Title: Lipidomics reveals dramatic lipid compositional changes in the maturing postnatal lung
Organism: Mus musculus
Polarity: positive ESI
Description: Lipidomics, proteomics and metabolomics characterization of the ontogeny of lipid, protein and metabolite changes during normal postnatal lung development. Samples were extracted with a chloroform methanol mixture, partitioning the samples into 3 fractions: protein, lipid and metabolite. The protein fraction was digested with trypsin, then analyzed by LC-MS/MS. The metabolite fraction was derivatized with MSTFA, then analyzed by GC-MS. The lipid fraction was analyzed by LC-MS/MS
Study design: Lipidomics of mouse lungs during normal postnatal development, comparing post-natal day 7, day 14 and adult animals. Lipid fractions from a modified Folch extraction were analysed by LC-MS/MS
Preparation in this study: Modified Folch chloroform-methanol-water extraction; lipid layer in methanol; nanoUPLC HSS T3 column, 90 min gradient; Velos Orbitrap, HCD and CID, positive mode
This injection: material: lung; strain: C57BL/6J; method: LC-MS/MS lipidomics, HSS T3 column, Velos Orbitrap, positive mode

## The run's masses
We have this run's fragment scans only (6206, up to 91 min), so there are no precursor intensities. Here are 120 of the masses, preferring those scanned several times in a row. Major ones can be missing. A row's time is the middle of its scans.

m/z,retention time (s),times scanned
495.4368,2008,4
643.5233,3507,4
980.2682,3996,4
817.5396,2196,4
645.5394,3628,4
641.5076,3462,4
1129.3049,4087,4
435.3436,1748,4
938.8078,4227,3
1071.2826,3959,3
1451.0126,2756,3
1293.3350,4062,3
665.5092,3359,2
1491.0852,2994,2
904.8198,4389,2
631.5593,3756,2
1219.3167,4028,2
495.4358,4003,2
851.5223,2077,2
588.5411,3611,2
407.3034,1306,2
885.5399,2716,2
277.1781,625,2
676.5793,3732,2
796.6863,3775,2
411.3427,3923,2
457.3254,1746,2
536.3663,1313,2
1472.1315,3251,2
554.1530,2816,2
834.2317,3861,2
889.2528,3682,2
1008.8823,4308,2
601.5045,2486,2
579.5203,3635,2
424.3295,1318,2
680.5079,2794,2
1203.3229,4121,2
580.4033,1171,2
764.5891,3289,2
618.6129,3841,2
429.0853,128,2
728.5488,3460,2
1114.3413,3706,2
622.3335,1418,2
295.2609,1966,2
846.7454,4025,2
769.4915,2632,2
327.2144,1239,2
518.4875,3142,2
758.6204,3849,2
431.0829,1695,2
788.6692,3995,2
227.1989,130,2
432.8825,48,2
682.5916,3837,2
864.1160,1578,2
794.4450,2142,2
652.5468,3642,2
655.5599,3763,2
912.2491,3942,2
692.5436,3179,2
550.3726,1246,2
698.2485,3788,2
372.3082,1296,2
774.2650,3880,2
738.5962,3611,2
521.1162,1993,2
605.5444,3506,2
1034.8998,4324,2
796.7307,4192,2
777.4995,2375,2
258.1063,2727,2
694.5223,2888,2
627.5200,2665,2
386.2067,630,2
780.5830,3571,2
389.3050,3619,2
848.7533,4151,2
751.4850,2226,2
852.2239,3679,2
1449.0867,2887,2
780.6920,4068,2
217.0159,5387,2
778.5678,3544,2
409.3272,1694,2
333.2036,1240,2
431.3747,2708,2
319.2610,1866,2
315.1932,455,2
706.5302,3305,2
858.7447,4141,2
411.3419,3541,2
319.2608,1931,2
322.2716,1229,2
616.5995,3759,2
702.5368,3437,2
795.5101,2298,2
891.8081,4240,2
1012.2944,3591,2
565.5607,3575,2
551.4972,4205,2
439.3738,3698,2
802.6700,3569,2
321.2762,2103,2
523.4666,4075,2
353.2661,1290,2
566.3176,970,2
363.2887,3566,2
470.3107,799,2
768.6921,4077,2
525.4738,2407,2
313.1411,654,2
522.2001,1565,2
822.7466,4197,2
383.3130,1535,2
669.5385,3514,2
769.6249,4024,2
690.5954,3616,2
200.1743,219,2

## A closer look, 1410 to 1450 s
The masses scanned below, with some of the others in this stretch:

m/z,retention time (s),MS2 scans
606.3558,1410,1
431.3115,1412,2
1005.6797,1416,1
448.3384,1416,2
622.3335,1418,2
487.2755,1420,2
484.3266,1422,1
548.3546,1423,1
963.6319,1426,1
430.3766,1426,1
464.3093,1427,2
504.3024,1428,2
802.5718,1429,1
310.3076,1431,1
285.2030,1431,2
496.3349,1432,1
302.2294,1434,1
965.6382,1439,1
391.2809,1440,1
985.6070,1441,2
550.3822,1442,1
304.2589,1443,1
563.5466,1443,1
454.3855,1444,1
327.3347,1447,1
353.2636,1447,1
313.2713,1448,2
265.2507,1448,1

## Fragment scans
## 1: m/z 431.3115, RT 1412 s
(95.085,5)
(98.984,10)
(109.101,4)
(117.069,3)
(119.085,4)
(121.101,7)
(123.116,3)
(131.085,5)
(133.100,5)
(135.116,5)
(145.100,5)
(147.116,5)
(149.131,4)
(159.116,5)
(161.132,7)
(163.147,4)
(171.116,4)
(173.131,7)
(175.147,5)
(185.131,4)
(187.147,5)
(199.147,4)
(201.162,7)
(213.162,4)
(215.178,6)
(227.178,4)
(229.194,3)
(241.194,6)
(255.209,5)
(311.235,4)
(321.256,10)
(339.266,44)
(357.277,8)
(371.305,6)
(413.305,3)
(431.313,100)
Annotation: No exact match. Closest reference: MG 18:2 ([M+H]+ 355.2843), shifted by +76.0313 (+C6H4). That gives C27H42O4 ([M+H]+). The scaffold is a hypothesis.
Annotated peaks:
  431.313: C27H43O4+ (precursor)
  357.277: C24H37O2+ (C3H6O2 lost)
  339.266: C24H35O+ (C3H8O3 lost)
  321.256: C24H33+
  255.209: C19H27+
  241.194: C18H25+
  227.178: C17H23+
  213.162: C16H21+
  201.162: C15H21+
  199.147: C15H19+
  187.147: C14H19+
  185.131: C14H17+
  175.147: C13H19+
  173.131: C13H17+
  171.116: C13H15+
  163.147: C12H19+
  161.132: C12H17+
  159.116: C12H15+
  149.131: C11H17+
  147.116: C11H15+
  135.116: C10H15+
  133.100: C10H13+
  123.116: C9H15+
  121.101: C9H13+
  119.085: C9H11+
  109.101: C8H13+
  95.085: C7H11+

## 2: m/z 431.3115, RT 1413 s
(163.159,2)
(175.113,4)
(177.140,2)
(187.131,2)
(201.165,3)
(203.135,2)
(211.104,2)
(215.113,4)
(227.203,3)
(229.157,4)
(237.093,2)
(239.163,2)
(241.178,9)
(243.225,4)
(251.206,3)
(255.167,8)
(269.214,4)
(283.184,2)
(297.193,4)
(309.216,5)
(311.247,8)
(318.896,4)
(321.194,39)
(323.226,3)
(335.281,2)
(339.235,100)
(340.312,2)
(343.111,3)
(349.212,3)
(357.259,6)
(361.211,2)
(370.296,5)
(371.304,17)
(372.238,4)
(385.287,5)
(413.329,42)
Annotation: Tentative composition C27H43O4+. Some main peaks are unassigned, so the spectrum may be mixed.

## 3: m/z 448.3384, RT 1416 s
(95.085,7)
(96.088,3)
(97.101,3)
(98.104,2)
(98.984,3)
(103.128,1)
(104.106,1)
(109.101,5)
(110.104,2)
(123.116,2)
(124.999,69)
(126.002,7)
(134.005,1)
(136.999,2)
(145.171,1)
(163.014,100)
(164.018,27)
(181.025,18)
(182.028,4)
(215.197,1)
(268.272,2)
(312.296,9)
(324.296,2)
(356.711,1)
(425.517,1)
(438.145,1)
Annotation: Tentative composition C27H46NO4+. This scan alone may not settle the call. Some main peaks are unassigned, so the spectrum may be mixed.

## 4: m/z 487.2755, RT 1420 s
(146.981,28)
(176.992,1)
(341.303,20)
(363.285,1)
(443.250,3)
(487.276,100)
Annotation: Likely formula C23H45O7P ([M+Na]+, ion C23H45NaO7P+). Estimated probability 0.90. Likely class: Glycerophospholipids.
Ranked candidates for C23H45O7P [M+Na]+:
  CCCCCCCCCCCCCCCCCC(=O)OCC(O)COP1(=O)OCCO1 (in silico): 0.19
  none of these: 0.81
Annotated peaks:
  487.276: C23H45NaO7P+ (precursor)
  443.250: C21H41NaO6P+ (C2H4O lost)
  341.303: C21H41O3+
  146.981: C2H5NaO4P+

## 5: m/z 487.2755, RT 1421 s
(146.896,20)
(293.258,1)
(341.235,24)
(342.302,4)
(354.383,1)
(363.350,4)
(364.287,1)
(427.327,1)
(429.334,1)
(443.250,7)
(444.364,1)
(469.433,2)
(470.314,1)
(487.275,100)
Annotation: Likely formula C23H45O7P ([M+Na]+, ion C23H45NaO7P+). This scan alone may not settle the call. Estimated probability 0.84.
Ranked candidates for C23H45O7P [M+Na]+:
  CCCCCCCCCCCCCCCCCC(=O)OCC(O)COP1(=O)OCCO1 (in silico): 0.15
  none of these: 0.85
Annotated peaks:
  487.275: C23H45NaO7P+ (precursor)
  443.250: C21H41NaO6P+ (C2H4O lost)

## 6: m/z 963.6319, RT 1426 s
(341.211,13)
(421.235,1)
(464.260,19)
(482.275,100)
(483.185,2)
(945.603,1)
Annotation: Composition C46H97N2O14P2+; not identified further. Estimated probability 1.00.
Annotated peaks:
  482.275: C22H46NO6P2+

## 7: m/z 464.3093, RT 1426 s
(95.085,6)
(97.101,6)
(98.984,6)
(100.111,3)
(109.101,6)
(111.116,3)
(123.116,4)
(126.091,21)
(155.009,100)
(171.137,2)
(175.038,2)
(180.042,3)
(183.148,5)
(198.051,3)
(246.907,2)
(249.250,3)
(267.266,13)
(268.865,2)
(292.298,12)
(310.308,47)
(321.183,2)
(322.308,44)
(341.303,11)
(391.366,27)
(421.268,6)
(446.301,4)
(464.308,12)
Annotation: Composition C23H47NO6P+; not identified further. Estimated probability 0.99.
Annotated peaks:
  464.308: C23H47NO6P+ (precursor)
  421.268: C21H42O6P+ (C2H5N lost)
  341.303: C21H41O3+
  322.308: C21H40NO+
  310.308: C20H40NO+
  292.298: C20H38N+
  267.266: C18H35O+
  155.009: C3H8O5P+
  126.091: C7H12NO+
  123.116: C9H15+
  109.101: C8H13+
  98.984: H4O4P+
  97.101: C7H13+
  95.085: C7H11+

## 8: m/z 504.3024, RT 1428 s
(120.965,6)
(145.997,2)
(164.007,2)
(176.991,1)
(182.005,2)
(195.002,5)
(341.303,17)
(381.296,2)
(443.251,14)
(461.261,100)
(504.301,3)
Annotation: LPE 18:0, C23H48NO7P, [M+Na]+ (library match).
Annotated peaks:
  504.301: C23H48NNaO7P+ (precursor)
  461.261: C21H43NaO7P+ (C2H5N lost)
  443.251: C21H41NaO6P+ (C2H7NO lost)
  381.296: C21H42NaO4+
  341.303: C21H41O3+
  195.002: C3H9NaO6P+
  176.991: C3H7NaO5P+
  164.007: C2H8NNaO4P+
  145.997: C2H6NNaO3P+

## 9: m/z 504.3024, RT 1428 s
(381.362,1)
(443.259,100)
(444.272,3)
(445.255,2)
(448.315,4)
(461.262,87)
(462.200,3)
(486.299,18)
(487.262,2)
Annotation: Tentative composition C23H48NNaO7P+.

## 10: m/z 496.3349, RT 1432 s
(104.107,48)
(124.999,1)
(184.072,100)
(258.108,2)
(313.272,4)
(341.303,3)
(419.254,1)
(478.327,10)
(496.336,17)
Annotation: Fragments are those of a lysophosphatidylcholine. Mass fits LPC 16:0, C24H50NO7P, as [M+H]+.
Annotated peaks:
  496.336: C24H51NO7P+ (precursor)
  478.327: C24H49NO6P+ (H2O lost)
  313.272: C19H37O3+
  184.072: C5H15NO4P+
  104.107: C5H14NO+

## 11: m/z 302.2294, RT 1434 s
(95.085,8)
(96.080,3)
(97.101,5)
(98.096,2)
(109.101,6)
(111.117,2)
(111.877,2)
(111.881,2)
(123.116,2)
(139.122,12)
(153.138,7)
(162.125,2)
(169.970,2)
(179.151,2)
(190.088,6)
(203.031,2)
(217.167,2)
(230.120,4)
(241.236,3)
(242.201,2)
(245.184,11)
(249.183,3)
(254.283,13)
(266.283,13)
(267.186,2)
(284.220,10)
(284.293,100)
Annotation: Small ions: 153.138 C9H17N2+, 139.122 C8H15N2+, 95.085 C7H11+. No confident formula. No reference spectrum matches.

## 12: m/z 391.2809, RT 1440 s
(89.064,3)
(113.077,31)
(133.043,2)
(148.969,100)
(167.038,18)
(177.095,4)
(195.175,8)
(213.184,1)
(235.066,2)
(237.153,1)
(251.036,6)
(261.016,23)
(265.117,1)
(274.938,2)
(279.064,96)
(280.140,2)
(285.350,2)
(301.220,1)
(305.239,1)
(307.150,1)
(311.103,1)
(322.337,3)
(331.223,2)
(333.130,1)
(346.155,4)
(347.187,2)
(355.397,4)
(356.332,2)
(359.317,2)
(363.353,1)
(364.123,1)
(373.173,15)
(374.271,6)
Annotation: Tentative composition C24H39O4+. Some main peaks are unassigned, so the spectrum may be mixed.

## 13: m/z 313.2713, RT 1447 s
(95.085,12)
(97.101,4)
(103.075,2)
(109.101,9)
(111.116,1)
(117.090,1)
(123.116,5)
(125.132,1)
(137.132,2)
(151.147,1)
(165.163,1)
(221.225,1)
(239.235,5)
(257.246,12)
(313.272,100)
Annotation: Composition C19H37O3+; not identified further. Estimated probability 1.00.
Annotated peaks:
  313.272: C19H37O3+ (precursor)
  257.246: C16H33O2+ (C3H4O lost)
  239.235: C16H31O+ (C3H6O2 lost)
  221.225: C16H29+ (C3H8O3 lost)
  165.163: C12H21+
  151.147: C11H19+
  137.132: C10H17+
  125.132: C9H17+
  123.116: C9H15+
  117.090: C6H13O2+
  111.116: C8H15+
  109.101: C8H13+
  103.075: C5H11O2+
  97.101: C7H13+
  95.085: C7H11+

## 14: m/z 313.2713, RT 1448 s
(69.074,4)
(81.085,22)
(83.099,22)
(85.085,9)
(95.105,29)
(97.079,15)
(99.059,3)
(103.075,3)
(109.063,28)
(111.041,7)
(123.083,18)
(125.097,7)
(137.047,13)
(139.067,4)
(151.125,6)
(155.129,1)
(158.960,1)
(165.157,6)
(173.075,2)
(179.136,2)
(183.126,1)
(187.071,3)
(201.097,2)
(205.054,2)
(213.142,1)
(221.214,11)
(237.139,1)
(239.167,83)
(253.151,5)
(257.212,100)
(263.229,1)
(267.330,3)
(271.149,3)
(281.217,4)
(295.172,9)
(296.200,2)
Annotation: Composition C19H37O3+; not identified further. This scan alone may not settle the call. Some main peaks are unassigned, so the spectrum may be mixed.

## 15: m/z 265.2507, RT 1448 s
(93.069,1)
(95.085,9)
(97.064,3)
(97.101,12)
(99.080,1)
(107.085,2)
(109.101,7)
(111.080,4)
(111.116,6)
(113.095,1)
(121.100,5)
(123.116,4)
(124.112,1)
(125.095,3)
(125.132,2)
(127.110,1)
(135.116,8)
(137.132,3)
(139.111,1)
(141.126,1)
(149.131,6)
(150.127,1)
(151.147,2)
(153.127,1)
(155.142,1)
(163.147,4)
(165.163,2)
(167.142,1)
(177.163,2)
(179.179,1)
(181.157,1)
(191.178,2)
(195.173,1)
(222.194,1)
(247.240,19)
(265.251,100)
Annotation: Composition C18H33O+; not identified further. Estimated probability 1.00.
Annotated peaks:
  265.251: C18H33O+ (precursor)
  247.240: C18H31+ (H2O lost)
  191.178: C14H23+ (C4H10O lost)
  177.163: C13H21+ (C5H12O lost)
  165.163: C12H21+
  163.147: C12H19+
  155.142: C10H19O+
  153.127: C10H17O+
  151.147: C11H19+
  149.131: C11H17+
  139.111: C9H15O+
  137.132: C10H17+
  135.116: C10H15+
  125.132: C9H17+
  125.095: C8H13O+
  123.116: C9H15+
  121.100: C9H13+
  113.095: C7H13O+
  111.116: C8H15+
  111.080: C7H11O+
  109.101: C8H13+
  107.085: C8H11+
  99.080: C6H11O+
  97.101: C7H13+
  97.064: C6H9O+
  95.085: C7H11+
  93.069: C7H9+

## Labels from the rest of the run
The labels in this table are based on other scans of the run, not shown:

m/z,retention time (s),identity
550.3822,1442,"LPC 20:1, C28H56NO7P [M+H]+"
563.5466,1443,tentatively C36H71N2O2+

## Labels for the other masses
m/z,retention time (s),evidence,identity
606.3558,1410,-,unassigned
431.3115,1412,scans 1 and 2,probably C27H42O4 [M+H]+
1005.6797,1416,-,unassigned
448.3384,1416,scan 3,tentatively C27H46NO4+ (the spectrum may be mixed)
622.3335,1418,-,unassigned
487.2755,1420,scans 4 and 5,probably C23H45O7P [M+Na]+
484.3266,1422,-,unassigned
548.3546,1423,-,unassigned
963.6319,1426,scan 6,C46H97N2O14P2+
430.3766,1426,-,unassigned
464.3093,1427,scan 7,C23H47NO6P+
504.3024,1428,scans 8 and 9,"putatively LPE 18:0, C23H48NO7P [M+Na]+"
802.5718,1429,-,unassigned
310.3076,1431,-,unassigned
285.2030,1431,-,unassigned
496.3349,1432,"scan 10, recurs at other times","LPC 16:0, C24H50NO7P [M+H]+ (perhaps background, or a peak's tail)"
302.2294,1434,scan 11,unassigned
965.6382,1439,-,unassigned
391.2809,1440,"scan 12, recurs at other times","tentatively C24H39O4+ (the spectrum may be mixed) (perhaps background, or a peak's tail)"
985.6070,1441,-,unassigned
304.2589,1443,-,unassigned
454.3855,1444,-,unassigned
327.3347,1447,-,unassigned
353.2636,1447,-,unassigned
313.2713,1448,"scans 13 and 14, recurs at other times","C19H37O3+ (perhaps background, or a peak's tail)"
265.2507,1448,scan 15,C18H33O+